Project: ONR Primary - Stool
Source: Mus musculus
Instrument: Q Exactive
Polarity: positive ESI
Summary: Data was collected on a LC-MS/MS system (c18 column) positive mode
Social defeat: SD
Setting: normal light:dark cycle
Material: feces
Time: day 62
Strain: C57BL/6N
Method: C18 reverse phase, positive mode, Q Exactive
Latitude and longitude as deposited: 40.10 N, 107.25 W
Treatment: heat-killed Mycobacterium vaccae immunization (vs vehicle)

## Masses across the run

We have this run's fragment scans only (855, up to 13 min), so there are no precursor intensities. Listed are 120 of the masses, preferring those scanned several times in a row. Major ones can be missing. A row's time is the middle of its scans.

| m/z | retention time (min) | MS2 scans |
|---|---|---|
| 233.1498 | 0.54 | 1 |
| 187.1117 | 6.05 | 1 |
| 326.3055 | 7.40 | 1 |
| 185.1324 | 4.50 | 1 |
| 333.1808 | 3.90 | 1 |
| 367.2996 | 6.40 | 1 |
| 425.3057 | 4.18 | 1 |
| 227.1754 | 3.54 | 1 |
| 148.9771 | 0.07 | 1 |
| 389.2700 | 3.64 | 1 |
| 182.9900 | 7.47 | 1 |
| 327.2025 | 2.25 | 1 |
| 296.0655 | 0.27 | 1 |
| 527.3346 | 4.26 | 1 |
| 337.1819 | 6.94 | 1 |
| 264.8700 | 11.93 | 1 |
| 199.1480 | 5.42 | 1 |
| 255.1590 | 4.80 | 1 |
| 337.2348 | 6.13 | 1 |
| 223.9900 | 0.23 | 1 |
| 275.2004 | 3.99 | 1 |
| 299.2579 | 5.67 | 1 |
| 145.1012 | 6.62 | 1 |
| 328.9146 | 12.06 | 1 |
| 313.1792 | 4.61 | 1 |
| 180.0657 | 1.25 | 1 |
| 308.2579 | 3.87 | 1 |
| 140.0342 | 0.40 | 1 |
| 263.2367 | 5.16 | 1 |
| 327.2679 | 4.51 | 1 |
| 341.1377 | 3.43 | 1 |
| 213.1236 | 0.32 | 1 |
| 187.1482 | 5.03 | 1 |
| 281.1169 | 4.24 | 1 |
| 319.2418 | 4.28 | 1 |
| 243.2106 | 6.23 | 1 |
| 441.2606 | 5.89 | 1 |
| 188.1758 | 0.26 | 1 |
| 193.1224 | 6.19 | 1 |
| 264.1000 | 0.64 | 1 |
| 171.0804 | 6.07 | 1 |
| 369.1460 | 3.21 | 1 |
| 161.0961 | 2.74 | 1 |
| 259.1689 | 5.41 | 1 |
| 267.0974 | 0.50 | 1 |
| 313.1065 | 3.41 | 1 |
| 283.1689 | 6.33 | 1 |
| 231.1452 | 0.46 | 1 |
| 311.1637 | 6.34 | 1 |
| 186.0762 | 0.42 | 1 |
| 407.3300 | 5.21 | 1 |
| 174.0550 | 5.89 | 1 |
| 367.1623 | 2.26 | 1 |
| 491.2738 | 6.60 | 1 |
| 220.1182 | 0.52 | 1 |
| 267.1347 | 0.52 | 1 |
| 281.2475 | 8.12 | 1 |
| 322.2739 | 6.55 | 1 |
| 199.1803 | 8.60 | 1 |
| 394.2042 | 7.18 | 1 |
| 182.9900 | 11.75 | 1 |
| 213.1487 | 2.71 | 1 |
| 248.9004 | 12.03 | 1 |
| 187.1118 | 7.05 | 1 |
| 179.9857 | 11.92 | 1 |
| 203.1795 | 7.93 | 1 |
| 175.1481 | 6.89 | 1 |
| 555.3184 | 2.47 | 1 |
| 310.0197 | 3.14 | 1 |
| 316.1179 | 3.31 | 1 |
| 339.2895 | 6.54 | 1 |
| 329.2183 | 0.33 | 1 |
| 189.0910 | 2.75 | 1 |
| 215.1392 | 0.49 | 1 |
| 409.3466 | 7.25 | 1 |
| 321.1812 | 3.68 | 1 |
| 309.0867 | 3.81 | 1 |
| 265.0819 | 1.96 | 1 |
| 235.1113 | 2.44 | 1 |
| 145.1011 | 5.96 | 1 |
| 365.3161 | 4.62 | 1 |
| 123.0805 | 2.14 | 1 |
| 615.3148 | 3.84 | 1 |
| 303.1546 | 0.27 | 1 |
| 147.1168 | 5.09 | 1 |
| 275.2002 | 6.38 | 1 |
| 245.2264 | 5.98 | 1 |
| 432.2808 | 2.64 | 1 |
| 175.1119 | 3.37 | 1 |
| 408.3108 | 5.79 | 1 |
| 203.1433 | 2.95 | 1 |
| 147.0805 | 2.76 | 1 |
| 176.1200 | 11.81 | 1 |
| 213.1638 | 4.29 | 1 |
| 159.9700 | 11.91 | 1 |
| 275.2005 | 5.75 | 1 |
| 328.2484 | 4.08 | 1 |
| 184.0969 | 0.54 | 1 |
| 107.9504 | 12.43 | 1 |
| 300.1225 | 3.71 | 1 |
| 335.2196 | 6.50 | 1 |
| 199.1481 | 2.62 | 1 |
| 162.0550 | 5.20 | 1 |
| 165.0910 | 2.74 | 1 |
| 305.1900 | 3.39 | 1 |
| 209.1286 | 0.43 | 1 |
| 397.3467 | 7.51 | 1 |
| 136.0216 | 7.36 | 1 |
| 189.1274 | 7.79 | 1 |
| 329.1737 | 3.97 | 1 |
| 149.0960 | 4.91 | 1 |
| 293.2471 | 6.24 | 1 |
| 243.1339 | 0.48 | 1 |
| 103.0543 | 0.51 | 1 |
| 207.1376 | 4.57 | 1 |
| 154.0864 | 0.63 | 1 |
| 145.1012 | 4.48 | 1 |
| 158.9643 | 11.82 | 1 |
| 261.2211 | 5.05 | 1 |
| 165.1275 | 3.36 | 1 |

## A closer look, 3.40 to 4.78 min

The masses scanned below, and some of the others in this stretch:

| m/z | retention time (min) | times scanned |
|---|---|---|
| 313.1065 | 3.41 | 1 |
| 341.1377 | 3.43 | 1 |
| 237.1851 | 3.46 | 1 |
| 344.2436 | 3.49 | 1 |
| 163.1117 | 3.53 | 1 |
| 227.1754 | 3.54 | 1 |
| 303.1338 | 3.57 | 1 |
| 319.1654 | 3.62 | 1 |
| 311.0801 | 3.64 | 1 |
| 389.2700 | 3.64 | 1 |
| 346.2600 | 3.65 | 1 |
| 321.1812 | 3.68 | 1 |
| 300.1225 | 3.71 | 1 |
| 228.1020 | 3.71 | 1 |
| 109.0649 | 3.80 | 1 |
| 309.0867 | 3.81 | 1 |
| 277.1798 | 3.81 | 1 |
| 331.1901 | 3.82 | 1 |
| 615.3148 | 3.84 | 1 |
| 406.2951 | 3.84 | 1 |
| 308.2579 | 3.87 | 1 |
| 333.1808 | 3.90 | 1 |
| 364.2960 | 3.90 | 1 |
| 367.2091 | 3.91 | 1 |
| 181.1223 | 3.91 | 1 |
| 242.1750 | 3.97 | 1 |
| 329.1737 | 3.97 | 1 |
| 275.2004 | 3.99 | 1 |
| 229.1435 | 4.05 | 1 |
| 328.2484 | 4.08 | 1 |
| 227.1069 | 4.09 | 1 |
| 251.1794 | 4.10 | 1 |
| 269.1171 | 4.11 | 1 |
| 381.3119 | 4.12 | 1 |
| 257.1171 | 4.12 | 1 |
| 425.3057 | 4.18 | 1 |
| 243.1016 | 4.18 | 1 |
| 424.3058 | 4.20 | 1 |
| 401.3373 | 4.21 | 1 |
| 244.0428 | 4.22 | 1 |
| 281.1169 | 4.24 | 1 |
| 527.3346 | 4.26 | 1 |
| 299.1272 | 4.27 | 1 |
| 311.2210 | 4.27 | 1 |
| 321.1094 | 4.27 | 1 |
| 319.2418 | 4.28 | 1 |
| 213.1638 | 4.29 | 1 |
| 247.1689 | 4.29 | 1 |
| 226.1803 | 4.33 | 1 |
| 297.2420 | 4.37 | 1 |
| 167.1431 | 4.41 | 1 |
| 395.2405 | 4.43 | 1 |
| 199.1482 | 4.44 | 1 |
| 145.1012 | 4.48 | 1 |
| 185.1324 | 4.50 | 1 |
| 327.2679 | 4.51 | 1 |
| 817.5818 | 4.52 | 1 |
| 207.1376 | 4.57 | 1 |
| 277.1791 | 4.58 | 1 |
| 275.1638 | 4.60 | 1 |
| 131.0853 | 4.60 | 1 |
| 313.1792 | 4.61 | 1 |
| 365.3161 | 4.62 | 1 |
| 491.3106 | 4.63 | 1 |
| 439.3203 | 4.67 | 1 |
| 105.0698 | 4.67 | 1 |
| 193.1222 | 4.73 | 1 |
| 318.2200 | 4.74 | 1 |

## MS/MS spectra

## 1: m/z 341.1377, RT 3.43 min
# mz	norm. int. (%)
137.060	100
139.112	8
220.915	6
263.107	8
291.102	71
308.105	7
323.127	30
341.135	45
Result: Composition C20H21O5+; not identified further. Confidence 1.00.
Candidates for C20H22O6 [M+H-H2O]+, with the chance of each:
  pinoresinol, COc1cc(C2OCC3C(c4ccc(O)c(OC)c4)OCC23)ccc1O (35%)
  Dehydrodiconiferyl alcohol, COc1cc(C2Oc3c(OC)cc(C=CCO)cc3C2CO)ccc1O (3%)
  other (62%)
Annotated peaks:
  137.060 = C8H9O2+
  139.112 = C9H15O+
  263.107 = C18H15O2+ (loss of C2H6O3)
  291.102 = C19H15O3+
  323.127 = C20H19O4+ (loss of H2O)
  341.135 = C20H21O5+ precursor

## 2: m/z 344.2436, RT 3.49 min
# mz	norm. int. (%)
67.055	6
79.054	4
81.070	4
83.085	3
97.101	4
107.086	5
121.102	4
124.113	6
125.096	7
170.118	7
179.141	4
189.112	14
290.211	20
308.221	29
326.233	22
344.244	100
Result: Composition C18H34NO5+; not identified further. Confidence 0.99.
Annotated peaks:
  67.055 = C5H7+
  79.054 = C6H7+
  81.070 = C6H9+
  83.085 = C6H11+
  97.101 = C7H13+
  107.086 = C8H11+
  121.102 = C9H13+
  124.113 = C8H14N+
  125.096 = C8H13O+
  170.118 = C9H16NO2+
  189.112 = C9H17O4+
  290.211 = C18H28NO2+ (loss of 3 H2O)
  326.233 = C18H32NO4+ (loss of H2O)
  344.244 = C18H34NO5+ precursor

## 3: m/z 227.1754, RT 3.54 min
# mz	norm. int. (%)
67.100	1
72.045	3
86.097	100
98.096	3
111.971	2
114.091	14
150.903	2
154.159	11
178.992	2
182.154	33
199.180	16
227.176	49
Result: Composition C12H23N2O2+; not identified further. Confidence 1.00.
Annotated peaks:
  86.097 = C5H12N+
  114.091 = C6H12NO+
  154.159 = C10H20N+ (loss of C2H3NO2)
  182.154 = C11H20NO+ (loss of CH3NO)
  199.180 = C11H23N2O+ (loss of CO)
  227.176 = C12H23N2O2+ precursor

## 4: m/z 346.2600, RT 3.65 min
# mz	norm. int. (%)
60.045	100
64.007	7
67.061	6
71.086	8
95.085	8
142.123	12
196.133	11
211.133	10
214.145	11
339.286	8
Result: By mass alone: 142.123 C8H16NO+, 95.085 C7H11+, 71.086 C5H11+, 60.045 C2H6NO+. Tentative formulas, best first: C18H36NO5+, score 0.20. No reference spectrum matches.

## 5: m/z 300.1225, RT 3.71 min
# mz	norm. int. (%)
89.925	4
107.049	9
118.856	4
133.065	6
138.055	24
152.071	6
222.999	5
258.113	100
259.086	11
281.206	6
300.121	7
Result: C17H18NO4+; most likely C17H17NO4 as [M+H]+. No structure assigned. Confidence 0.88.
Candidates for C17H17NO4 [M+H]+, with the chance of each:
  CC(=O)N1CC(c2ccc(O)cc2)Cc2c(O)cc(O)cc21 (in silico) (6%)
  CC(=O)Nc1cc2c(cc1O)OCC(c1ccc(O)cc1)C2 (in silico) (5%)
  other (89%)
Annotated peaks:
  107.049 = C7H7O+
  133.065 = C9H9O+
  138.055 = C7H8NO2+
  152.071 = C8H10NO2+
  258.113 = C15H16NO3+ (loss of C2H2O)
  300.121 = C17H18NO4+ precursor

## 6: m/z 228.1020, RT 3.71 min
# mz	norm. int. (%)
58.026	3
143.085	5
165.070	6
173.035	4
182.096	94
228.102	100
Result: C14H14NO2+; most likely C14H13NO2 as [M+H]+. No structure assigned. Confidence 0.91.
Annotated peaks:
  143.085 = C11H11+ (loss of C3H3NO2)
  165.070 = C13H9+ (loss of CH5NO2)
  182.096 = C13H12N+ (loss of CH2O2)
  228.102 = C14H14NO2+ precursor

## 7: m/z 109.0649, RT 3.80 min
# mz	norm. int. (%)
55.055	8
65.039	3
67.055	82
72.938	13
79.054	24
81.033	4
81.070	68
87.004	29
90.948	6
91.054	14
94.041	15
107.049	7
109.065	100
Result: Composition C7H9O+; not identified further. Confidence 1.00.
Annotated peaks:
  55.055 = C4H7+ (loss of C3H2O)
  67.055 = C5H7+ (loss of C2H2O)
  79.054 = C6H7+ (loss of CH2O)
  81.033 = C5H5O+ (loss of C2H4)
  81.070 = C6H9+ (loss of CO)
  91.054 = C7H7+ (loss of H2O)
  94.041 = C6H6O+•
  109.065 = C7H9O+ precursor

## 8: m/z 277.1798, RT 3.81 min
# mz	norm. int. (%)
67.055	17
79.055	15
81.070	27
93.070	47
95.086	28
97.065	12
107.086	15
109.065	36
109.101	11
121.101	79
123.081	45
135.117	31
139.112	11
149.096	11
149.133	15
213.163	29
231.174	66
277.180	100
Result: Composition C17H25O3+; not identified further. Confidence 1.00.
Annotated peaks:
  67.055 = C5H7+
  79.055 = C6H7+
  81.070 = C6H9+
  93.070 = C7H9+
  95.086 = C7H11+
  97.065 = C6H9O+
  107.086 = C8H11+
  109.065 = C7H9O+
  109.101 = C8H13+
  121.101 = C9H13+
  123.081 = C8H11O+
  135.117 = C10H15+
  139.112 = C9H15O+
  149.096 = C10H13O+
  149.133 = C11H17+
  213.163 = C16H21+ (loss of CH2O2 + H2O)
  231.174 = C16H23O+ (loss of CH2O2)
  277.180 = C17H25O3+ precursor

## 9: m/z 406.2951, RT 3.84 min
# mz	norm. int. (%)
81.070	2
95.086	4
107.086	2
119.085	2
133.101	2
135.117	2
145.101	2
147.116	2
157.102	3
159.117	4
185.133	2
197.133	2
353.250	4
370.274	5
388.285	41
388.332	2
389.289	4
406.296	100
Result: C24H40NO4+; most likely C24H39NO4 as [M+H]+. No structure assigned. Confidence 0.75.
Candidates for C24H39NO4 [M+H]+, with the chance of each:
  CC(CCC(=O)O)C1CCC2C3C(=NO)CC4CC(O)CCC4(C)C3CCC12C (13%)
  CC(CCC(=O)O)C1CCC2C3NC(=O)CC4CC(O)CCC4(C)C3CCC12C (10%)
  CC(CCC(=O)O)C1CCC2C3CCC4CC(O)CCC4(C)C3CC(=O)NC12C (6%)
  CC(CCC(=O)O)C1CCC2C3C(N)C(=O)C4CC(O)CCC4(C)C3CCC12C (in silico) (6%)
  CC(CCC(=O)O)C1CCC2C1(C)CCC1C3(C)CCC(O)CC3CC(=O)C12N (4%)
  other (61%)
Annotated peaks:
  81.070 = C6H9+
  95.086 = C7H11+
  107.086 = C8H11+
  119.085 = C9H11+
  135.117 = C10H15+
  145.101 = C11H13+
  147.116 = C11H15+
  157.102 = C12H13+
  159.117 = C12H15+
  185.133 = C14H17+
  370.274 = C24H36NO2+ (loss of 2 H2O)
  388.285 = C24H38NO3+ (loss of H2O)
  406.296 = C24H40NO4+ precursor

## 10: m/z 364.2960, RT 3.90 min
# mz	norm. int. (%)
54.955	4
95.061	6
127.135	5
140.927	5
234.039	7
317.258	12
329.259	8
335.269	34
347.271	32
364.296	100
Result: Composition C21H38N3O2+; not identified further. Confidence 0.99.
Annotated peaks:
  95.061 = C5H7N2+
  317.258 = C20H33N2O+ (loss of CH5NO)
  329.259 = C21H33N2O+ (loss of H2O + NH3)
  335.269 = C20H35N2O2+ (loss of CH3N)
  347.271 = C21H35N2O2+ (loss of NH3)
  364.296 = C21H38N3O2+ precursor

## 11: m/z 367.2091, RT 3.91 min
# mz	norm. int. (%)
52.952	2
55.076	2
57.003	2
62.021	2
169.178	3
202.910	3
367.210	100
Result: Best ion formula, uncertain: C18H32NaO6+. This scan alone may not settle the call.

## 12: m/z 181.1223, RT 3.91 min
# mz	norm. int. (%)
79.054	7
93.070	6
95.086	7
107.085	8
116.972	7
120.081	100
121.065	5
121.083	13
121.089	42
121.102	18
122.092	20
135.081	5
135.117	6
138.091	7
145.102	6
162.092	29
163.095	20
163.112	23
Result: Neutral losses: H2O to 163.112, C2H4O2 to 121.102. By mass alone: 163.112 C11H15O+, 138.091 C8H12NO+, 135.117 C10H15+, 121.102 C9H13+, 120.081 C8H10N+, 107.085 C8H11+, 95.086 C7H11+, 93.070 C7H9+, 79.054 C6H7+. No confident formula. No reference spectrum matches.

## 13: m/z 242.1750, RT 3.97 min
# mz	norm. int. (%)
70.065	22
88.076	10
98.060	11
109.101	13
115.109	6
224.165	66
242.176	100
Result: Composition C13H24NO3+; not identified further. Confidence 1.00.
Annotated peaks:
  70.065 = C4H8N+
  88.076 = C4H10NO+
  98.060 = C5H8NO+
  109.101 = C8H13+
  224.165 = C13H22NO2+ (loss of H2O)
  242.176 = C13H24NO3+ precursor

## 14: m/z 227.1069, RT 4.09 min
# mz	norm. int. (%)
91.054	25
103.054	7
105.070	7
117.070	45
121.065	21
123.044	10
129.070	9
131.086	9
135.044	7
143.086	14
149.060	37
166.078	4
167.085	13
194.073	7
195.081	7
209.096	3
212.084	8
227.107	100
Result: [M+H]+ of C15H14O2; best candidate, uncertain: Pinosylvin methyl ether, COc1cc(O)cc(C=Cc2ccccc2)c1. Confidence 0.65.
Candidates for C15H14O2 [M+H]+, with the chance of each:
  Pinosylvin methyl ether, COc1cc(O)cc(C=Cc2ccccc2)c1 (65%)
  C=C1C(OC)=CC(=O)C1C=Cc1ccccc1 (4%)
  5-methoxy-2-[(E)-2-phenylethenyl]phenol, COc1ccc(C=Cc2ccccc2)c(O)c1 (3%)
  other (28%)
Annotated peaks:
  91.054 = C7H7+
  103.054 = C8H7+
  105.070 = C8H9+
  117.070 = C9H9+
  121.065 = C8H9O+
  123.044 = C7H7O2+
  129.070 = C10H9+ (loss of C5H6O2)
  131.086 = C10H11+ (loss of C5H4O2)
  135.044 = C8H7O2+ (loss of C7H8)
  143.086 = C11H11+ (loss of C4H4O2)
  149.060 = C9H9O2+ (loss of C6H6)
  167.085 = C13H11+ (loss of C2H4O2)
  194.073 = C14H10O+•
  195.081 = C14H11O+ (loss of CH4O)
  209.096 = C15H13O+ (loss of H2O)
  212.084 = C14H12O2+•
  227.107 = C15H15O2+ precursor

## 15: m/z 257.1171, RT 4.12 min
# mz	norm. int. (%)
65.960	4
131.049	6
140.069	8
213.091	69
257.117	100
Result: Composition C16H17O3+; not identified further. Confidence 0.91.
Annotated peaks:
  131.049 = C9H7O+
  213.091 = C14H13O2+ (loss of C2H4O)
  257.117 = C16H17O3+ precursor

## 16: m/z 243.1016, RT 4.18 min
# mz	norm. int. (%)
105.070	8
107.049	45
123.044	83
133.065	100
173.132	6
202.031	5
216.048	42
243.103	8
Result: Composition C15H15O3+; not identified further. Confidence 1.00.
Annotated peaks:
  105.070 = C8H9+
  107.049 = C7H7O+
  123.044 = C7H7O2+
  133.065 = C9H9O+
  243.103 = C15H15O3+ precursor

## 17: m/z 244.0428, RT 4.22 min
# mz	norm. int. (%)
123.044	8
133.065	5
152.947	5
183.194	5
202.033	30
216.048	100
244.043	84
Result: Composition C13H10NO2S+; not identified further. Confidence 0.97.
Annotated peaks:
  123.044 = C7H7O2+
  202.033 = C11H8NOS+ (loss of C2H2O)
  216.048 = C12H10NOS+ (loss of CO)
  244.043 = C13H10NO2S+ precursor

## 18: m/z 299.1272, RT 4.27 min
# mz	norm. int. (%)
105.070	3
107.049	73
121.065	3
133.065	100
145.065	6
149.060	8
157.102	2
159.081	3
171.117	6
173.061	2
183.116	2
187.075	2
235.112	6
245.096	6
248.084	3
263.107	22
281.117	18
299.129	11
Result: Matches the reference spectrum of Enterolactone. Formula C18H18O4, ion [M+H]+, structure O=C1OCC(Cc2cccc(O)c2)C1Cc1cccc(O)c1.
Annotated peaks:
  105.070 = C8H9+
  107.049 = C7H7O+ (*Cc1cccc(O)c1)
  121.065 = C8H9O+
  133.065 = C9H9O+
  145.065 = C10H9O+
  149.060 = C9H9O2+
  159.081 = C11H11O+
  187.075 = C12H11O2+
  235.112 = C17H15O+ (loss of CH2O2 + H2O)
  245.096 = C18H13O+ (loss of 3 H2O)
  263.107 = C18H15O2+ (loss of 2 H2O)
  281.117 = C18H17O3+ (loss of H2O)
  299.129 = C18H19O4+ precursor

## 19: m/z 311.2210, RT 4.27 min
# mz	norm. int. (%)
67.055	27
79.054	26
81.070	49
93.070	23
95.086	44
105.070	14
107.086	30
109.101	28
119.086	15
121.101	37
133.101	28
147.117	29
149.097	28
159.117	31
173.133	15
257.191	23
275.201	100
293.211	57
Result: Composition C18H31O4+; not identified further. Confidence 1.00. Class: Fatty Acyls.
Annotated peaks:
  67.055 = C5H7+
  79.054 = C6H7+
  81.070 = C6H9+
  93.070 = C7H9+
  95.086 = C7H11+
  105.070 = C8H9+
  107.086 = C8H11+
  109.101 = C8H13+
  119.086 = C9H11+
  121.101 = C9H13+
  133.101 = C10H13+
  147.117 = C11H15+
  149.097 = C10H13O+
  159.117 = C12H15+
  257.191 = C18H25O+ (loss of 3 H2O)
  275.201 = C18H27O2+ (loss of 2 H2O)
  293.211 = C18H29O3+ (loss of H2O)

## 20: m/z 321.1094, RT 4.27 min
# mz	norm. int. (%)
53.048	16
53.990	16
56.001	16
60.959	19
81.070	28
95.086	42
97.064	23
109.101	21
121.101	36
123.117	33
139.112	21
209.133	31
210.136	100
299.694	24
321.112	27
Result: Appears at about the same time as scan 18, and together they fit one molecule, C18H18O4, as [M+H]+ there and [M+Na]+ here. So this ion is probably C18H18NaO4+.

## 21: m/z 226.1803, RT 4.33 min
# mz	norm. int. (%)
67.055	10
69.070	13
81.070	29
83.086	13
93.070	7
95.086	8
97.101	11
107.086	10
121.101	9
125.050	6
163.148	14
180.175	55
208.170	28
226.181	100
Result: Composition C13H24NO2+; not identified further. Confidence 1.00.
Annotated peaks:
  67.055 = C5H7+
  69.070 = C5H9+
  81.070 = C6H9+
  83.086 = C6H11+
  93.070 = C7H9+
  95.086 = C7H11+
  97.101 = C7H13+
  107.086 = C8H11+
  121.101 = C9H13+
  163.148 = C12H19+ (loss of CH5NO2)
  180.175 = C12H22N+ (loss of CH2O2)
  208.170 = C13H22NO+ (loss of H2O)
  226.181 = C13H24NO2+ precursor

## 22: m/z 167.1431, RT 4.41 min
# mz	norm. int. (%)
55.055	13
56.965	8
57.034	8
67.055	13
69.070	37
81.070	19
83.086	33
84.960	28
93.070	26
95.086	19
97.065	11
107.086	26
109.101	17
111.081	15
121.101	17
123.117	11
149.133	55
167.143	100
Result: Level 3: related to the [M+H-H2O]+ ion of Citronellic acid, CC(C)=CCCC(C)CC(=O)O, with +CH2 (+14.0157 Da). Ion formula C11H19O+. Reads as one more CH2 (methylated form or homolog). The scaffold is a hypothesis.
Annotated peaks:
  55.055 = C4H7+
  57.034 = C3H5O+
  67.055 = C5H7+
  69.070 = C5H9+ (loss of C6H10O)
  81.070 = C6H9+ (loss of C5H10O)
  83.086 = C6H11+ (loss of C5H8O)
  93.070 = C7H9+ (loss of C4H10O)
  95.086 = C7H11+ (loss of C4H8O)
  97.065 = C6H9O+ (loss of C5H10)
  107.086 = C8H11+ (loss of C3H8O)
  109.101 = C8H13+ (loss of C3H6O)
  111.081 = C7H11O+ (loss of C4H8)
  121.101 = C9H13+ (loss of C2H6O)
  123.117 = C9H15+ (loss of C2H4O)
  149.133 = C11H17+ (loss of H2O)
  167.143 = C11H19O+ precursor

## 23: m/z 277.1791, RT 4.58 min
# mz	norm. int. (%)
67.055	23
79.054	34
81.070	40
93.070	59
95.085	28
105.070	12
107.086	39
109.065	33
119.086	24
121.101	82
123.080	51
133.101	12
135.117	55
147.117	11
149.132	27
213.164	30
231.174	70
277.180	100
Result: Best ion formula, uncertain: C17H25O3+. Confidence 0.79.
Annotated peaks:
  67.055 = C5H7+
  79.054 = C6H7+
  81.070 = C6H9+
  93.070 = C7H9+
  95.085 = C7H11+
  105.070 = C8H9+
  107.086 = C8H11+
  109.065 = C7H9O+
  119.086 = C9H11+
  121.101 = C9H13+
  123.080 = C8H11O+
  133.101 = C10H13+
  135.117 = C10H15+
  147.117 = C11H15+
  149.132 = C11H17+
  213.164 = C16H21+ (loss of CH2O2 + H2O)
  231.174 = C16H23O+ (loss of CH2O2)
  277.180 = C17H25O3+ precursor

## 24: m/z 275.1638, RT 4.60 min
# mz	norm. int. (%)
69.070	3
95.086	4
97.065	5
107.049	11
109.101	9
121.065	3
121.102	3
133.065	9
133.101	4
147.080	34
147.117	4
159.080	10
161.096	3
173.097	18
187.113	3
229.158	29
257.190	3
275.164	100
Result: C17H23O3+; most likely C17H22O3 as [M+H]+. No structure assigned. Confidence 0.97. Class: Prenol lipids.
Candidates for C17H22O3 [M+H]+, with the chance of each:
  Podocarpic acid, CC1(C(=O)O)CCCC2(C)c3cc(O)ccc3CCC12 (59%)
  13-Hydroxy-8,11,13-podocarpatrien-18-oic acid, CC1(C(=O)O)CCCC2(C)c3ccc(O)cc3CCC12 (9%)
  CC12CCC(=O)C=C1CCC1C2=CCCC1(C)C(=O)O (7%)
  other (25%)
Annotated peaks:
  69.070 = C5H9+
  95.086 = C7H11+
  97.065 = C6H9O+
  107.049 = C7H7O+
  109.101 = C8H13+
  121.065 = C8H9O+
  121.102 = C9H13+
  133.065 = C9H9O+
  133.101 = C10H13+
  147.080 = C10H11O+
  147.117 = C11H15+
  159.080 = C11H11O+
  161.096 = C11H13O+
  173.097 = C12H13O+
  229.158 = C16H21O+ (loss of CH2O2)
  275.164 = C17H23O3+ precursor

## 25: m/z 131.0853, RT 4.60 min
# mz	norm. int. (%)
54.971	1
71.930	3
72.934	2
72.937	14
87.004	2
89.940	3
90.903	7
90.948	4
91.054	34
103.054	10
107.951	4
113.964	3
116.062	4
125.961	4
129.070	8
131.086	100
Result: Composition C10H11+; not identified further. Confidence 0.94.
Annotated peaks:
  91.054 = C7H7+ (loss of C3H4)
  103.054 = C8H7+ (loss of C2H4)
  116.062 = C9H8+•
  131.086 = C10H11+ precursor

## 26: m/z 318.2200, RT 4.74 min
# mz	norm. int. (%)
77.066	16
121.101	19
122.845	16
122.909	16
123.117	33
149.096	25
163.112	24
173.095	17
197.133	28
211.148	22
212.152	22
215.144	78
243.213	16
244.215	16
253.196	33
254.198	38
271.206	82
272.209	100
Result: By mass alone: 163.112 C11H15O+, 123.117 C9H15+, 121.101 C9H13+. No confident formula. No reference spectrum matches.

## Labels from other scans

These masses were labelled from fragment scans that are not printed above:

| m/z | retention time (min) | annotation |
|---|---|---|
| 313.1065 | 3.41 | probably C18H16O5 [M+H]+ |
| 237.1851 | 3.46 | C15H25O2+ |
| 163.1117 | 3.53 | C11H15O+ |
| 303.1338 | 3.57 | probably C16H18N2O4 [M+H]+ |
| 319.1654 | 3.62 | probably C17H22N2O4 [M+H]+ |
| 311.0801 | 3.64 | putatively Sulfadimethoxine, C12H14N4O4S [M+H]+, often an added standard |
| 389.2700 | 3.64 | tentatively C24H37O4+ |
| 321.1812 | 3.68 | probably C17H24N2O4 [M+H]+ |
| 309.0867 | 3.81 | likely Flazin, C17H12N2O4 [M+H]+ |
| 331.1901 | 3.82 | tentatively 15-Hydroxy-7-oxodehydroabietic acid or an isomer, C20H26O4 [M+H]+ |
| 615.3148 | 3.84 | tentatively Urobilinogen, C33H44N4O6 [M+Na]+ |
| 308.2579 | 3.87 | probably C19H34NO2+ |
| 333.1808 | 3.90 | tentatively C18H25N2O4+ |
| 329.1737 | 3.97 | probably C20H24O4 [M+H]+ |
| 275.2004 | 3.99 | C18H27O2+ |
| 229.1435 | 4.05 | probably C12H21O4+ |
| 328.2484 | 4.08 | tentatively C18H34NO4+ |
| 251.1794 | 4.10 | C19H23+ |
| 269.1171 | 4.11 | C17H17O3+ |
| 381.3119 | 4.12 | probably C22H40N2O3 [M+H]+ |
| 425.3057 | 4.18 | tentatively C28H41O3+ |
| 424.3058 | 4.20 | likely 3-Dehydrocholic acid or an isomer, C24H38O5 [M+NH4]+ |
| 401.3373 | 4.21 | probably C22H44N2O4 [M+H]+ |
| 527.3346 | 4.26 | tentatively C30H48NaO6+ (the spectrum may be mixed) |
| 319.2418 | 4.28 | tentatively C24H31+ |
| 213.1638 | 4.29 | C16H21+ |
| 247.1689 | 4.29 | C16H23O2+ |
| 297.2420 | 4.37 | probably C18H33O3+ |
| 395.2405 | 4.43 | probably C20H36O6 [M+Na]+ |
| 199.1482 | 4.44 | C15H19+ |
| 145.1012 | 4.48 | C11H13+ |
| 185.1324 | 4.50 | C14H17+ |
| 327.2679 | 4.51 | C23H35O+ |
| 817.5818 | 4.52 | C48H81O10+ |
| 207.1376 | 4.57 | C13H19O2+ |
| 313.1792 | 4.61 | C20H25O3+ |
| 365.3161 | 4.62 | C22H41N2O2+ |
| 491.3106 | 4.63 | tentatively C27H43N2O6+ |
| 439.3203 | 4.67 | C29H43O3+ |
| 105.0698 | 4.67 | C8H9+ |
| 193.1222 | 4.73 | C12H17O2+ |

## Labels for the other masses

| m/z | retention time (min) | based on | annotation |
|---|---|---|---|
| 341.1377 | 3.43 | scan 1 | C20H21O5+ |
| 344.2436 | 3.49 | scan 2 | C18H34NO5+ |
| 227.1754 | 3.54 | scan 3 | C12H23N2O2+ |
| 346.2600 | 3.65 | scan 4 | unknown |
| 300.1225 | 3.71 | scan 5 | probably C17H17NO4 [M+H]+ |
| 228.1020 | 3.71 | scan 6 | probably C14H13NO2 [M+H]+ |
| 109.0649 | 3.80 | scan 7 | C7H9O+ |
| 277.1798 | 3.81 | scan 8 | C17H25O3+ |
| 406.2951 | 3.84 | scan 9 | probably C24H39NO4 [M+H]+ |
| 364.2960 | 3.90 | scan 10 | C21H38N3O2+ |
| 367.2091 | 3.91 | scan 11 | tentatively C18H32NaO6+ |
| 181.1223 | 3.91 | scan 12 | unknown |
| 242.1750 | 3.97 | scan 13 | C13H24NO3+ |
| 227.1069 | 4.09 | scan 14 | tentatively Pinosylvin methyl ether, C15H14O2 [M+H]+ |
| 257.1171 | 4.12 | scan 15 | C16H17O3+ |
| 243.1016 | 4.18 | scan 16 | C15H15O3+ |
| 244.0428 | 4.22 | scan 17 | C13H10NO2S+ |
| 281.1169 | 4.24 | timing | probably [M+H-H2O]+ of the molecule that gives 299.1272 (putatively Enterolactone) |
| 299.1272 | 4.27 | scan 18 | putatively Enterolactone, C18H18O4 [M+H]+ |
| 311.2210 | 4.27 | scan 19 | C18H31O4+ |
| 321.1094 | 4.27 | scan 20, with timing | probably [M+Na]+ of the molecule that gives 299.1272 (putatively Enterolactone) |
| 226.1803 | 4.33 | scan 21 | C13H24NO2+ |
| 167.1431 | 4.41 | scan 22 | C11H19O+ |
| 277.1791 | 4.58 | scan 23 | tentatively C17H25O3+ |
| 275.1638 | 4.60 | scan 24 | probably C17H22O3 [M+H]+ |
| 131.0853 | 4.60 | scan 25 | C10H11+ |
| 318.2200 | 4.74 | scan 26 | unknown |

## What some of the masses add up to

- At 4.27 min, 3 masses probably come from one molecule, putatively Enterolactone (C18H18O4): 299.1272 [M+H]+, 321.1094 [M+Na]+ and 281.1169 [M+H-H2O]+.